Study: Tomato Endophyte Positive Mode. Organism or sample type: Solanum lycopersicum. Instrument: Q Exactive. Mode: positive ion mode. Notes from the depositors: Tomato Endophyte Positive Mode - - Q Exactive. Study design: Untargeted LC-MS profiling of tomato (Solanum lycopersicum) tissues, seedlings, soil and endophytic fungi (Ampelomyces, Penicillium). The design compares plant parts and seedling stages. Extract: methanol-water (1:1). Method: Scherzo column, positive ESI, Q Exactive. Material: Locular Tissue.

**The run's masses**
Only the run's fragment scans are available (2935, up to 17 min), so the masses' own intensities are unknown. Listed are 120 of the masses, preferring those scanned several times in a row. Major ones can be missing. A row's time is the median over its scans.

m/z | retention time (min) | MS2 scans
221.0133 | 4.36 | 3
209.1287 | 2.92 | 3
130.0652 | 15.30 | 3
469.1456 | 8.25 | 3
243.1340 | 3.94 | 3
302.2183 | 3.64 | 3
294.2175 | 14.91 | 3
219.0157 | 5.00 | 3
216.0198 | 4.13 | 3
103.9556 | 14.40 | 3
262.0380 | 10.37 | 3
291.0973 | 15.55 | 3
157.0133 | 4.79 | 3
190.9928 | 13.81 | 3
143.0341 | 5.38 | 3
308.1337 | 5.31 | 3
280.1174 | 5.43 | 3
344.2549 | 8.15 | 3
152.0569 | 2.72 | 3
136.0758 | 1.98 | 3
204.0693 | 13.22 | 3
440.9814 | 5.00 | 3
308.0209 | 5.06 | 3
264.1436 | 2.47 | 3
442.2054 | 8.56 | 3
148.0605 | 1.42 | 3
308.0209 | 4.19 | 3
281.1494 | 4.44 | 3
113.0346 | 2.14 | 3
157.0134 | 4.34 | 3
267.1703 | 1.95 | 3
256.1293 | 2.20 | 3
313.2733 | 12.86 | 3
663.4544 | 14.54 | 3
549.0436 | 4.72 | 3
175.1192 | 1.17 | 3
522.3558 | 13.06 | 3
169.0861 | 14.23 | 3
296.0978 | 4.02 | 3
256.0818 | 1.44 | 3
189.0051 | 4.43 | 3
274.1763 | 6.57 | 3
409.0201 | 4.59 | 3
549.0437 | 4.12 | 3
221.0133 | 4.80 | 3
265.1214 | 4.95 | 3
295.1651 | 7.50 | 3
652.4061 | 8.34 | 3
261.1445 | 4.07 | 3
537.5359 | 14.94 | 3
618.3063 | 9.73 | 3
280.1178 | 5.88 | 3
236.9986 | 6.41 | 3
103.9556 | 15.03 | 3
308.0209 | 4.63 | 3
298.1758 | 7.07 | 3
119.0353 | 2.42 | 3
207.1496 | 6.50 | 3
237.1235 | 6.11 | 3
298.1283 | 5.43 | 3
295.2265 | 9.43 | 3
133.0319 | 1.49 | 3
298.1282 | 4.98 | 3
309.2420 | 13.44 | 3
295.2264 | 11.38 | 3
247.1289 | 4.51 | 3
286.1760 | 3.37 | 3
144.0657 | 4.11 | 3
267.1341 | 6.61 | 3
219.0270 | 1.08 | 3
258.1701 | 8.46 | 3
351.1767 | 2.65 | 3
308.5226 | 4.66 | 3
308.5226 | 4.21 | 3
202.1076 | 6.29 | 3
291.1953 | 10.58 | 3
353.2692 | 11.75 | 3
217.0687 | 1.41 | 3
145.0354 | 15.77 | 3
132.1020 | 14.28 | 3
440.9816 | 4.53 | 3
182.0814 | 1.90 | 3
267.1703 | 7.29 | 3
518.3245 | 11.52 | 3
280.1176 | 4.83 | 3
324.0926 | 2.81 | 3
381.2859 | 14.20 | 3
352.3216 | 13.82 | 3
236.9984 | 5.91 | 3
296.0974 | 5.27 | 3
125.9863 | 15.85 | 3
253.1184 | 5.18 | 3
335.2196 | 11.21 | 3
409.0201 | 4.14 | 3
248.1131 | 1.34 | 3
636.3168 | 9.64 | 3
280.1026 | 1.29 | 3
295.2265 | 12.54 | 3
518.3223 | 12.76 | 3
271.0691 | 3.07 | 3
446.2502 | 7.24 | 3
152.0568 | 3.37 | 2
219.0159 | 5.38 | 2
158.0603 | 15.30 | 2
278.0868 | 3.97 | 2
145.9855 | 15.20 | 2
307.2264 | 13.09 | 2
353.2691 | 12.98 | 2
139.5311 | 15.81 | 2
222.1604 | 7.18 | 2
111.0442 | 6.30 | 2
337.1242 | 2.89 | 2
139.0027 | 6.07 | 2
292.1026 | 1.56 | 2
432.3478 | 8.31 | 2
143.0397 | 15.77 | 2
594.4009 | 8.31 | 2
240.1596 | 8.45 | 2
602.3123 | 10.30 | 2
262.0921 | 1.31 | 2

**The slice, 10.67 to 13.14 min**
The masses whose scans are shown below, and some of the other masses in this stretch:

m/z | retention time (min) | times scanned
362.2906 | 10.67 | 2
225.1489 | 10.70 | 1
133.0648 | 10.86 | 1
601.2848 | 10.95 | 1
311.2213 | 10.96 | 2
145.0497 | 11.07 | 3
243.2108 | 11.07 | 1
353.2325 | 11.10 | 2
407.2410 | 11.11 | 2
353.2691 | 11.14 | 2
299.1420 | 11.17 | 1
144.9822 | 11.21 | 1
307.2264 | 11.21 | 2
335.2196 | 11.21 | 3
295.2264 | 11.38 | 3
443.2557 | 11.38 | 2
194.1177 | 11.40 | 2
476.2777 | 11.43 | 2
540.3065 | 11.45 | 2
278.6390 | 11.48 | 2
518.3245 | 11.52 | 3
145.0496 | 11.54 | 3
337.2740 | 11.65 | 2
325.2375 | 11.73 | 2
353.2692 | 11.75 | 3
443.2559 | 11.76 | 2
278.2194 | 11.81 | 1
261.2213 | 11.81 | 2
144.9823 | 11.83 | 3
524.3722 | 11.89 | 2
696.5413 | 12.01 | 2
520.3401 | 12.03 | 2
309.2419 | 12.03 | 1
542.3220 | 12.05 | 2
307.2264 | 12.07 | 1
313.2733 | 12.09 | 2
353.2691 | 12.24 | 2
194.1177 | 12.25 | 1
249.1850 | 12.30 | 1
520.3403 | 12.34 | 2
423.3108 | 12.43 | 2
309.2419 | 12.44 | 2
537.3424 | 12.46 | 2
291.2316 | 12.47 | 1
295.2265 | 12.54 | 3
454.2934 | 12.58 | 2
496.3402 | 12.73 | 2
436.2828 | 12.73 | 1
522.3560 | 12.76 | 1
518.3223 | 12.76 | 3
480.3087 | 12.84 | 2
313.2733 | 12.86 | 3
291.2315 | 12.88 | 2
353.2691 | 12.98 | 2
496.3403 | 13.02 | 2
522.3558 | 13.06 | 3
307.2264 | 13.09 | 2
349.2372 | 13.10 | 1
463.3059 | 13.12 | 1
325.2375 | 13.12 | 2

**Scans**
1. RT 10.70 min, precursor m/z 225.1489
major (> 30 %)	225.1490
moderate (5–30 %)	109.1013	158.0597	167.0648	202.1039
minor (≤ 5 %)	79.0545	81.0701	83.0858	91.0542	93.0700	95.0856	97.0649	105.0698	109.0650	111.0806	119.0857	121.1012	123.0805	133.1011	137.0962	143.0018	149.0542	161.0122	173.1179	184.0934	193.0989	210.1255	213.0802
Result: C13H21O3+; most likely C13H20O3 as [M+H]+. No structure assigned. (p = 0.89).
Peaks: 225.1490: C13H21O3+ precursor; 210.1255: C12H18O3+•; 173.1179: C9H17O3+ (C4H4 lost); 137.0962: C9H13O+ (C4H8O2 lost); 133.1011: C10H13+ (C3H8O3 lost); 123.0805: C8H11O+ (C5H10O2 lost); 121.1012: C9H13+ (C4H8O3 lost); 119.0857: C9H11+ (C4H10O3 lost); 111.0806: C7H11O+ (C6H10O2 lost); 109.1013: C8H13+ (C5H8O3 lost); 109.0650: C7H9O+ (C6H12O2 lost); 105.0698: C8H9+ (C5H12O3 lost); 97.0649: C6H9O+ (C7H12O2 lost); 95.0856: C7H11+ (C6H10O3 lost); 93.0700: C7H9+ (C6H12O3 lost); 91.0542: C7H7+ (C6H14O3 lost); 83.0858: C6H11+ (C7H10O3 lost); 81.0701: C6H9+ (C7H12O3 lost); 79.0545: C6H7+ (C7H14O3 lost)

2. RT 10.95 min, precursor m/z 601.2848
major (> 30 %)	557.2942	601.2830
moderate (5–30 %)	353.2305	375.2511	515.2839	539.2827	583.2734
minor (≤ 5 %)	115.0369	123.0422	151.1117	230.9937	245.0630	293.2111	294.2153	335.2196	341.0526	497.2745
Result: Tentative composition C27H46NaO13+. (p = 0.66).
Peaks: 601.2830: C27H46NaO13+ precursor; 583.2734: C27H44NaO12+ (H2O lost); 557.2942: C26H46NaO11+ (CO2 lost); 539.2827: C26H44NaO10+ (CH2O3 lost); 515.2839: C24H44NaO10+ (C3H2O3 lost); 375.2511: C21H36NaO4+; 353.2305: C18H34NaO5+; 335.2196: C18H32NaO4+

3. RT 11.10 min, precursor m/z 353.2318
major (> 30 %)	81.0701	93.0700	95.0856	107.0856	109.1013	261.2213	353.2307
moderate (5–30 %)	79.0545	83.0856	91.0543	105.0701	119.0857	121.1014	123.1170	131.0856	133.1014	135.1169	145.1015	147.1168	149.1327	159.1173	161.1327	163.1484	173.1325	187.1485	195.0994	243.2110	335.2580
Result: Tentative composition C20H33O5+. (p = 0.64).
Peaks: 353.2307: C20H33O5+ precursor; 261.2213: C18H29O+ (C2H4O4 lost); 243.2110: C18H27+ (C2H6O5 lost); 187.1485: C14H19+ (C6H14O5 lost); 173.1325: C13H17+ (C7H16O5 lost); 163.1484: C12H19+ (C8H14O5 lost); 161.1327: C12H17+ (C8H16O5 lost); 159.1173: C12H15+ (C8H18O5 lost); 149.1327: C11H17+; 147.1168: C11H15+; 145.1015: C11H13+; 135.1169: C10H15+; 133.1014: C10H13+; 131.0856: C10H11+; 123.1170: C9H15+; 121.1014: C9H13+; 119.0857: C9H11+; 109.1013: C8H13+; 107.0856: C8H11+; 105.0701: C8H9+; 95.0856: C7H11+; 93.0700: C7H9+; 91.0543: C7H7+; 83.0856: C6H11+; 81.0701: C6H9+; 79.0545: C6H7+

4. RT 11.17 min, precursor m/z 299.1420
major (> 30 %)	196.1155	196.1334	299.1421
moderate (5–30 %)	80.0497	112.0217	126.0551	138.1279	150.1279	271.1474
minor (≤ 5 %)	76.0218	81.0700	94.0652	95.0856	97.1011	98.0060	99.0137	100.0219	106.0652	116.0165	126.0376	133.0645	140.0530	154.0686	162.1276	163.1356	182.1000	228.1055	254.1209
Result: Neutral losses: CO to 271.1474. By mass alone: 150.1279 C10H16N+, 138.1279 C9H16N+, 126.0551 C6H8NO2+, 94.0652 C6H8N+, 80.0497 C5H6N+. Ranked ion formulas (unconfirmed): C14H23N2O3S+ 0.41.

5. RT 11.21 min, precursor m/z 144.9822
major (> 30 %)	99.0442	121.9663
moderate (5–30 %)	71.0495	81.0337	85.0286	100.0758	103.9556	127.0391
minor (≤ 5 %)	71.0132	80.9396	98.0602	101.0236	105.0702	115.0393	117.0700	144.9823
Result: Reads as inorganic or metal-containing ion. A better scan would help confirm this. (p = 0.78)

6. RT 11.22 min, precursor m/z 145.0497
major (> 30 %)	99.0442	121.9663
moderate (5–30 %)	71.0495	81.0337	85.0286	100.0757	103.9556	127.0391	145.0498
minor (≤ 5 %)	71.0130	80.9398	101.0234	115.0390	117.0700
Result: Composition C6H9O4+; not identified further. (p = 1.00).
Peaks: 145.0498: C6H9O4+ precursor; 127.0391: C6H7O3+ (H2O lost); 99.0442: C5H7O2+ (CH2O2 lost); 85.0286: C4H5O2+ (C2H4O2 lost); 81.0337: C5H5O+ (CH2O2 + H2O lost); 71.0495: C4H7O+ (C2H2O3 lost)

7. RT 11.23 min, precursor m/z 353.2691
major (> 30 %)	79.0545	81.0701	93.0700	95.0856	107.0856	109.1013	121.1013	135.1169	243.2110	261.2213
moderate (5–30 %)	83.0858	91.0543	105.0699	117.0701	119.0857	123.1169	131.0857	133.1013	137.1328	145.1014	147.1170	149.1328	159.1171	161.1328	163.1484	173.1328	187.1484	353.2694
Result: A weak lead: MG 18:3, C21H36O4, [M+H]+. (p = 0.57).
Peaks: 353.2694: C21H37O4+ precursor; 261.2213: C18H29O+ (C3H8O3 lost); 243.2110: C18H27+; 187.1484: C14H19+; 173.1328: C13H17+; 163.1484: C12H19+ (C9H18O4 lost); 161.1328: C12H17+ (C9H20O4 lost); 159.1171: C12H15+; 149.1328: C11H17+; 147.1170: C11H15+; 145.1014: C11H13+; 137.1328: C10H17+; 135.1169: C10H15+; 133.1013: C10H13+; 131.0857: C10H11+; 123.1169: C9H15+; 121.1013: C9H13+; 119.0857: C9H11+; 117.0701: C9H9+; 109.1013: C8H13+; 107.0856: C8H11+; 105.0699: C8H9+; 95.0856: C7H11+; 93.0700: C7H9+; 91.0543: C7H7+; 83.0858: C6H11+; 81.0701: C6H9+; 79.0545: C6H7+

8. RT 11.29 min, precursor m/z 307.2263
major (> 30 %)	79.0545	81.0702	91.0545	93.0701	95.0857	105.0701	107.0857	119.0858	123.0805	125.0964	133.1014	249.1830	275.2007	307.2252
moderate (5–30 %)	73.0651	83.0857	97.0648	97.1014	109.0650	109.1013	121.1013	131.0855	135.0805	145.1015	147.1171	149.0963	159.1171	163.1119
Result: Neutral losses: CH4O to 275.2007. By mass alone: 163.1119 C11H15O+, 159.1171 C12H15+, 149.0963 C10H13O+, 147.1171 C11H15+, 145.1015 C11H13+, 135.0805 C9H11O+, 133.1014 C10H13+, 131.0855 C10H11+, 125.0964 C8H13O+, 123.0805 C8H11O+, 121.1013 C9H13+, 119.0858 C9H11+, 109.1013 C8H13+, 109.0650 C7H9O+, 107.0857 C8H11+, 105.0701 C8H9+, 97.1014 C7H13+, 97.0648 C6H9O+, 95.0857 C7H11+, 93.0701 C7H9+, 91.0545 C7H7+, 83.0857 C6H11+, 81.0702 C6H9+, 79.0545 C6H7+, 73.0651 C4H9O+. Commonly read as 91.0545 (benzyl or tropylium), though other structures fit.

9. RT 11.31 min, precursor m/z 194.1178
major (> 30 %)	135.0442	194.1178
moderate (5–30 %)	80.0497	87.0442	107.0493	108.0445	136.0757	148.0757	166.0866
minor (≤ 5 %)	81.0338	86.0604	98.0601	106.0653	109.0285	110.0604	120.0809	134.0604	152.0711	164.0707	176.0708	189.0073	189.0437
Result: C11H16NO2+; most likely C11H15NO2 as [M+H]+. No structure assigned. (p = 0.85).
Chance of each structure: isoproterenol, CC(C)NCC(O)c1ccc(O)c(O)c1 as [M+H-H2O]+: 0.05; 2-phenyl-2-(propylamino)acetic acid, CCCNC(C(=O)O)c1ccccc1 as [M+H]+: 0.05; 2-phenyl-2-(propan-2-ylamino)acetic acid, CC(C)NC(C(=O)O)c1ccccc1 as [M+H]+: 0.03; not listed: 0.87
Peaks: 194.1178: C11H16NO2+ precursor; 166.0866: C9H12NO2+ (C2H4 lost); 148.0757: C9H10NO+ (C2H6O lost); 136.0757: C8H10NO+ (C3H6O lost); 135.0442: C8H7O2+ (C3H9N lost); 108.0445: C6H6NO+ (C5H10O lost); 107.0493: C7H7O+ (C4H9NO lost); 87.0442: C4H7O2+ (C7H9N lost); 80.0497: C5H6N+ (C6H10O2 lost)

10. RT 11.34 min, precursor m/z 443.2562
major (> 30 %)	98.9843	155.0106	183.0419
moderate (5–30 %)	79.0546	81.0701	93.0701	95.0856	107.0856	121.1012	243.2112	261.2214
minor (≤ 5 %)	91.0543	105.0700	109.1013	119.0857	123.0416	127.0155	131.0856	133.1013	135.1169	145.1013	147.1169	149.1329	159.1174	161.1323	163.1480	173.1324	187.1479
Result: Tentative composition C23H40O6P+. This ion alone may not settle the call. (p = 0.80).
Peaks: 261.2214: C18H29O+ (C5H11O5P lost); 243.2112: C18H27+; 183.0419: C5H12O5P+; 155.0106: C3H8O5P+; 149.1329: C11H17+; 135.1169: C10H15+; 121.1012: C9H13+; 107.0856: C8H11+; 98.9843: H4O4P+; 95.0856: C7H11+; 93.0701: C7H9+; 81.0701: C6H9+; 79.0546: C6H7+

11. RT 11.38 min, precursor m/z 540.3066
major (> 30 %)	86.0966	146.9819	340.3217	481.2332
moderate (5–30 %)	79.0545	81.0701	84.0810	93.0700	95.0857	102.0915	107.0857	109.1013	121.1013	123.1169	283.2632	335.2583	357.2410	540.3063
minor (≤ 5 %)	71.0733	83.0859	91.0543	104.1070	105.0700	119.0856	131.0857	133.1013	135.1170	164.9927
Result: Likely the lipid LPC 18:3 (C26H48NO7P, [M+Na]+). (p = 0.77).
Peaks: 540.3063: C26H48NNaO7P+ precursor; 481.2332: C23H39NaO7P+ (C3H9N lost); 340.3217: C21H42NO2+ (C5H6NaO5P lost); 335.2583: C21H35O3+; 283.2632: C18H35O2+; 146.9819: C2H5NaO4P+; 123.1169: C9H15+; 121.1013: C9H13+; 109.1013: C8H13+; 107.0857: C8H11+; 102.0915: C5H12NO+; 95.0857: C7H11+; 93.0700: C7H9+; 86.0966: C5H12N+; 84.0810: C5H10N+; 81.0701: C6H9+; 79.0545: C6H7+

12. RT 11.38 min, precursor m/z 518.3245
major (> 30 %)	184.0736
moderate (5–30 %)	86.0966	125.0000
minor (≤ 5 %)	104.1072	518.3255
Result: Appears at about the same time as scan 11, and together they fit one molecule, C26H48NO7P, as [M+Na]+ there and [M+H]+ here. That would make the ion C26H49NO7P+.
Peaks: 518.3255: C26H49NO7P+ precursor; 184.0736: C5H15NO4P+; 125.0000: C2H6O4P+; 86.0966: C5H12N+

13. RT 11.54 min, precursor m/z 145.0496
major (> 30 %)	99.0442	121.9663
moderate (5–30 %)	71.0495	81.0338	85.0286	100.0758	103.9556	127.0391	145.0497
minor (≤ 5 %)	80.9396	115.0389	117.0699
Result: Composition C6H9O4+; not identified further. Some main peaks are unassigned, so the spectrum may be mixed.

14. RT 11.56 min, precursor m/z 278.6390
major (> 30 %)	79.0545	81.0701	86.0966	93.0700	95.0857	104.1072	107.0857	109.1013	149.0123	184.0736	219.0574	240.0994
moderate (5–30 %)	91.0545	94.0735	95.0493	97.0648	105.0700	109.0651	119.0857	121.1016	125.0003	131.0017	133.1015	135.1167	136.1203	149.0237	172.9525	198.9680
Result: Unknown.

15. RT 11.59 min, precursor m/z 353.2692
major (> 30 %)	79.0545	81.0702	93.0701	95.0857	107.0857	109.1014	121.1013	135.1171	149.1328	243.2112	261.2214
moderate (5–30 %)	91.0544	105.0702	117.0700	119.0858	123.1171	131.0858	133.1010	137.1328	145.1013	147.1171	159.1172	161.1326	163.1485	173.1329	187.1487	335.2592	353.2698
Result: A weak lead: MG 18:3, C21H36O4, [M+H]+. (p = 0.57).
Peaks: 353.2698: C21H37O4+ precursor; 335.2592: C21H35O3+ (H2O lost); 261.2214: C18H29O+ (C3H8O3 lost); 243.2112: C18H27+; 187.1487: C14H19+; 173.1329: C13H17+; 163.1485: C12H19+ (C9H18O4 lost); 161.1326: C12H17+ (C9H20O4 lost); 159.1172: C12H15+; 149.1328: C11H17+; 147.1171: C11H15+; 145.1013: C11H13+; 137.1328: C10H17+; 135.1171: C10H15+; 133.1010: C10H13+; 131.0858: C10H11+; 123.1171: C9H15+; 121.1013: C9H13+; 119.0858: C9H11+; 117.0700: C9H9+; 109.1014: C8H13+; 107.0857: C8H11+; 105.0702: C8H9+; 95.0857: C7H11+; 93.0701: C7H9+; 91.0544: C7H7+; 81.0702: C6H9+; 79.0545: C6H7+

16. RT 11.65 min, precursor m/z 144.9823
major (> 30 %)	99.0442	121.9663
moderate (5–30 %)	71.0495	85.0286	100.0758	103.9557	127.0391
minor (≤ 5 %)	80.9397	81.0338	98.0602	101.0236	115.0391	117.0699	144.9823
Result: Reads as inorganic or metal-containing ion. A better scan would help confirm this. (p = 0.78)

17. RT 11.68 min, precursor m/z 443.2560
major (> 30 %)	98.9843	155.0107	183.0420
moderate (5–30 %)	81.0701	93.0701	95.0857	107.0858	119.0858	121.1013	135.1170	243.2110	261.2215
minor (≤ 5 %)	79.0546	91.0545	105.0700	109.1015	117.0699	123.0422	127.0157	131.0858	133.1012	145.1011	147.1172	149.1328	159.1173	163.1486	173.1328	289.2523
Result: Tentative composition C23H40O6P+. This ion alone may not settle the call. (p = 0.88).
Peaks: 261.2215: C18H29O+ (C5H11O5P lost); 243.2110: C18H27+; 183.0420: C5H12O5P+; 155.0107: C3H8O5P+; 149.1328: C11H17+; 135.1170: C10H15+; 121.1013: C9H13+; 119.0858: C9H11+; 107.0858: C8H11+; 98.9843: H4O4P+; 95.0857: C7H11+; 93.0701: C7H9+; 81.0701: C6H9+; 79.0546: C6H7+

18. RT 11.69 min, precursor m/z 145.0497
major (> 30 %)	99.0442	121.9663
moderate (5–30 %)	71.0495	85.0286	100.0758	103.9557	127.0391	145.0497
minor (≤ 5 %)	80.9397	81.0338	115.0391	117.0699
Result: Composition C6H9O4+; not identified further. Some main peaks are unassigned, so the spectrum may be mixed.

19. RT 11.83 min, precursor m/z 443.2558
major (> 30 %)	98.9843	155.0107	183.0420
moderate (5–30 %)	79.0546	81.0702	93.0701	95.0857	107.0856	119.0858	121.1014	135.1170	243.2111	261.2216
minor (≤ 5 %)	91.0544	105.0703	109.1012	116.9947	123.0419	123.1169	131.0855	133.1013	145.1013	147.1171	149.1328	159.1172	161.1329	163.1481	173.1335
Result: Ranked ion formulas (unconfirmed): C23H40O6P+ 0.74. Top candidate: [M+H]+ of C23H39O6P. Assuming C23H40O6P+: fragments: 261.2216 C18H29O+, 243.2111 C18H27+, 183.0420 C5H12O5P+, 155.0107 C3H8O5P+, 135.1170 C10H15+, 131.0855 C10H11+, 121.1014 C9H13+, 119.0858 C9H11+, 107.0856 C8H11+, 98.9843 H4O4P+, 95.0857 C7H11+, 93.0701 C7H9+, 81.0702 C6H9+, 79.0546 C6H7+.

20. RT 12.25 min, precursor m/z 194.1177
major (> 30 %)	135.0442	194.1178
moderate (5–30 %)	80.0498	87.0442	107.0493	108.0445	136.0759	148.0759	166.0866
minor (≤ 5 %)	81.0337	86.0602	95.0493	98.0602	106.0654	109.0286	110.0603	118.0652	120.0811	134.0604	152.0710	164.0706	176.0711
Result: C11H16NO2+; most likely C11H15NO2 as [M+H]+. No structure assigned. (p = 0.85).
Chance of each structure: isoproterenol, CC(C)NCC(O)c1ccc(O)c(O)c1 as [M+H-H2O]+: 0.05; 2-phenyl-2-(propylamino)acetic acid, CCCNC(C(=O)O)c1ccccc1 as [M+H]+: 0.05; 2-phenyl-2-(propan-2-ylamino)acetic acid, CC(C)NC(C(=O)O)c1ccccc1 as [M+H]+: 0.03; not listed: 0.87
Peaks: 194.1178: C11H16NO2+ precursor; 166.0866: C9H12NO2+ (C2H4 lost); 148.0759: C9H10NO+ (C2H6O lost); 136.0759: C8H10NO+ (C3H6O lost); 135.0442: C8H7O2+ (C3H9N lost); 108.0445: C6H6NO+ (C5H10O lost); 107.0493: C7H7O+ (C4H9NO lost); 87.0442: C4H7O2+ (C7H9N lost); 80.0498: C5H6N+ (C6H10O2 lost)

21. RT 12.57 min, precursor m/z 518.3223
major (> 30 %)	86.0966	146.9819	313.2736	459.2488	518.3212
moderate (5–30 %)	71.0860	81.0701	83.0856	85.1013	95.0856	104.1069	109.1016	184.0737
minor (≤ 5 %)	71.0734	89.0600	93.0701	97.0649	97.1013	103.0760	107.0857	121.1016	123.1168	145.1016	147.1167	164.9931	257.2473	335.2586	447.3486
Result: Likely the lipid LPC 16:0 (C24H50NO7P, [M+Na]+). (p = 0.71).
Peaks: 518.3212: C24H50NNaO7P+ precursor; 459.2488: C21H41NaO7P+ (C3H9N lost); 313.2736: C19H37O3+; 146.9819: C2H5NaO4P+; 123.1168: C9H15+; 109.1016: C8H13+; 104.1069: C5H14NO+; 95.0856: C7H11+; 86.0966: C5H12N+; 85.1013: C6H13+; 83.0856: C6H11+; 81.0701: C6H9+; 71.0860: C5H11+

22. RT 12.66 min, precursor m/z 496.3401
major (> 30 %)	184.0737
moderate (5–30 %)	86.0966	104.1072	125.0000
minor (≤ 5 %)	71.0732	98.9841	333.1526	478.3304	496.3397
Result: Appears at about the same time as scan 21, and the two masses fit one molecule, C24H50NO7P, as [M+Na]+ there and [M+H]+ here. LPC 16:0, C24H50NO7P, [M+H]+; lysophosphatidylcholine by its class-specific fragments. Branching and the place of the chain on the backbone are not determined.
Peaks: 496.3397: C24H51NO7P+ precursor; 184.0737: C5H15NO4P+; 125.0000: C2H6O4P+; 104.1072: C5H14NO+; 86.0966: C5H12N+

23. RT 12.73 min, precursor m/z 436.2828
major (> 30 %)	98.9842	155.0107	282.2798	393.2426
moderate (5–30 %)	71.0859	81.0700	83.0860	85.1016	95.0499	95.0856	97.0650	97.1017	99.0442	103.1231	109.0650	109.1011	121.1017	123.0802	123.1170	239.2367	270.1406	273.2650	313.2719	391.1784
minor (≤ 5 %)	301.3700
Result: Likely the lipid LPE 16:0 (C21H44NO7P, [M+H-H2O]+). (p = 0.71).
Peaks: 282.2798: C18H36NO+ (C3H7O5P lost); 239.2367: C16H31O+ (C5H12NO5P lost); 155.0107: C3H8O5P+; 123.1170: C9H15+; 123.0802: C8H11O+; 121.1017: C9H13+; 109.1011: C8H13+; 109.0650: C7H9O+; 99.0442: C5H7O2+; 98.9842: H4O4P+; 97.1017: C7H13+; 97.0650: C6H9O+; 95.0856: C7H11+; 95.0499: C6H7O+; 85.1016: C6H13+; 83.0860: C6H11+; 81.0700: C6H9+; 71.0859: C5H11+

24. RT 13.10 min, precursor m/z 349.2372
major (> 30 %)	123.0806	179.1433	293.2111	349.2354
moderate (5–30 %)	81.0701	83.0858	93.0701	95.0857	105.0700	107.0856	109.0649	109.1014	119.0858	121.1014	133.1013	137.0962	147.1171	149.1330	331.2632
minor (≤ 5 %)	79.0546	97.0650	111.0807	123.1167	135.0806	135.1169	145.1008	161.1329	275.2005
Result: Tentative composition C19H34NaO4+. (p = 0.52).
Peaks: 349.2354: C19H34NaO4+ precursor; 293.2111: C18H29O3+; 179.1433: C12H19O+ (C7H15NaO3 lost); 149.1330: C11H17+; 147.1171: C11H15+; 137.0962: C9H13O+; 135.0806: C9H11O+; 133.1013: C10H13+; 123.0806: C8H11O+; 121.1014: C9H13+; 119.0858: C9H11+; 109.1014: C8H13+; 109.0649: C7H9O+; 107.0856: C8H11+; 105.0700: C8H9+; 95.0857: C7H11+; 93.0701: C7H9+; 83.0858: C6H11+; 81.0701: C6H9+

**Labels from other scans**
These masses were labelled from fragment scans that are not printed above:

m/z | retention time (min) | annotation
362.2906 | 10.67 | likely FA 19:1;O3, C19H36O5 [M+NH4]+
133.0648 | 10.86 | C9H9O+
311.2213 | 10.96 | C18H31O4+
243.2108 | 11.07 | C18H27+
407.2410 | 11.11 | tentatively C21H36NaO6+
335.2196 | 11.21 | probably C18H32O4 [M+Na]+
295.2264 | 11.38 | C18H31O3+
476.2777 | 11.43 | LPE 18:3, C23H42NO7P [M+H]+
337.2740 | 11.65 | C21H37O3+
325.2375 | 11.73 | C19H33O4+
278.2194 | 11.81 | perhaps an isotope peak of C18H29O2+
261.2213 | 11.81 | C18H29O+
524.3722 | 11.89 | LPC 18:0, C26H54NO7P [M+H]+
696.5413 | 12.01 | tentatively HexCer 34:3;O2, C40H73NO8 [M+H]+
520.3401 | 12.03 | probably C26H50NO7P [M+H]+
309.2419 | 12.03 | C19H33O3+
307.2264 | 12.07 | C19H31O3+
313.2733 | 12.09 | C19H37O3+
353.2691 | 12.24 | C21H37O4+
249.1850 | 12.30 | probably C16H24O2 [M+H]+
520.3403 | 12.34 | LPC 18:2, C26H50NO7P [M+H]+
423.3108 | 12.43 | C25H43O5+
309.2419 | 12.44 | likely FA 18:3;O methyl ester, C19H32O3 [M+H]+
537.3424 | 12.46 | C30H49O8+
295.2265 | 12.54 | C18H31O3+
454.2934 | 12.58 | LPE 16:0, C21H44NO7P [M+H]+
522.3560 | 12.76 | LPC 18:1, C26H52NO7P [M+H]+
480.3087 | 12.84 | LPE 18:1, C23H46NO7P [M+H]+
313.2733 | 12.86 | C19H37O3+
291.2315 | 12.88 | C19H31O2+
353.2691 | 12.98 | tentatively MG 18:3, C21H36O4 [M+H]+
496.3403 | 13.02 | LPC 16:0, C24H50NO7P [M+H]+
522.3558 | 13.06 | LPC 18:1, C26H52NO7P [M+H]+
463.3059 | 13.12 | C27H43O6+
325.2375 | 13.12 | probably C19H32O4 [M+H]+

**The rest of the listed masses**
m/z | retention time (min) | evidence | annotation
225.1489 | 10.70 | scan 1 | probably C13H20O3 [M+H]+
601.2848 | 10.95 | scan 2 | tentatively C27H46NaO13+
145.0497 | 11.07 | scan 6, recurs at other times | C6H9O4+ (perhaps background, or a peak's tail)
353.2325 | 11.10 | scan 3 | tentatively C20H33O5+
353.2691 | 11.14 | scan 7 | tentatively MG 18:3, C21H36O4 [M+H]+
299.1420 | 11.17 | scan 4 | unassigned
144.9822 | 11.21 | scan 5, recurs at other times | probably an inorganic or metal-containing ion (perhaps background, or a peak's tail)
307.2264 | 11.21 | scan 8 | unassigned
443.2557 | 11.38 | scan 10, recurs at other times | tentatively C23H40O6P+ (perhaps background, or a peak's tail)
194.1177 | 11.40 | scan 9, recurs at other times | probably C11H15NO2 [M+H]+ (perhaps background, or a peak's tail)
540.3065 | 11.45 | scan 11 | likely LPC 18:3, C26H48NO7P [M+Na]+
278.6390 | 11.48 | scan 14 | unassigned
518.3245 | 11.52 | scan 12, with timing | probably [M+H]+ of the molecule that gives 540.3065 (likely LPC 18:3)
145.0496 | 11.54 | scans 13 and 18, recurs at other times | probably C6H9O4+ (the spectrum may be mixed) (perhaps background, or a peak's tail)
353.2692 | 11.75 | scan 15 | tentatively MG 18:3, C21H36O4 [M+H]+
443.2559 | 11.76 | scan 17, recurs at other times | tentatively C23H40O6P+ (perhaps background, or a peak's tail)
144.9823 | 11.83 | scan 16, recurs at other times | probably an inorganic or metal-containing ion (perhaps background, or a peak's tail)
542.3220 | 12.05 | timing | probably [M+Na]+ of the molecule that gives 520.3401 (C26H50NO7P)
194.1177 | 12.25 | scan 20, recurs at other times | probably C11H15NO2 [M+H]+ (perhaps background, or a peak's tail)
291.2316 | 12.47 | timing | probably [M+H-H2O]+ of the molecule that gives 309.2419 (likely FA 18:3;O methyl ester)
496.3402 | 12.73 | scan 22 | LPC 16:0, C24H50NO7P [M+H]+
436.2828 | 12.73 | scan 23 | likely LPE 16:0, C21H44NO7P [M+H-H2O]+
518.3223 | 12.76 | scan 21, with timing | probably [M+Na]+ of the molecule that gives 496.3402 (LPC 16:0)
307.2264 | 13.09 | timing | probably [M+H-H2O]+ of the molecule that gives 325.2375 (C19H32O4)
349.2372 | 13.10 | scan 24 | tentatively C19H34NaO4+

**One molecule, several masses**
- At 11.45 min, 2 masses probably come from one molecule, likely LPC 18:3 (C26H48NO7P): 540.3065 [M+Na]+ and 518.3245 [M+H]+.
- At 12.03 min, 2 masses probably come from one molecule, C26H50NO7P: 520.3401 [M+H]+ and 542.3220 [M+Na]+.
- At 12.44 min, 2 masses probably come from one molecule, likely FA 18:3;O methyl ester (C19H32O3): 309.2419 [M+H]+ and 291.2316 [M+H-H2O]+.
- At 12.73 min, 2 masses probably come from one molecule, LPC 16:0 (C24H50NO7P): 496.3402 [M+H]+ and 518.3223 [M+Na]+.
- At 13.12 min, 2 masses probably come from one molecule, C19H32O4: 325.2375 [M+H]+ and 307.2264 [M+H-H2O]+.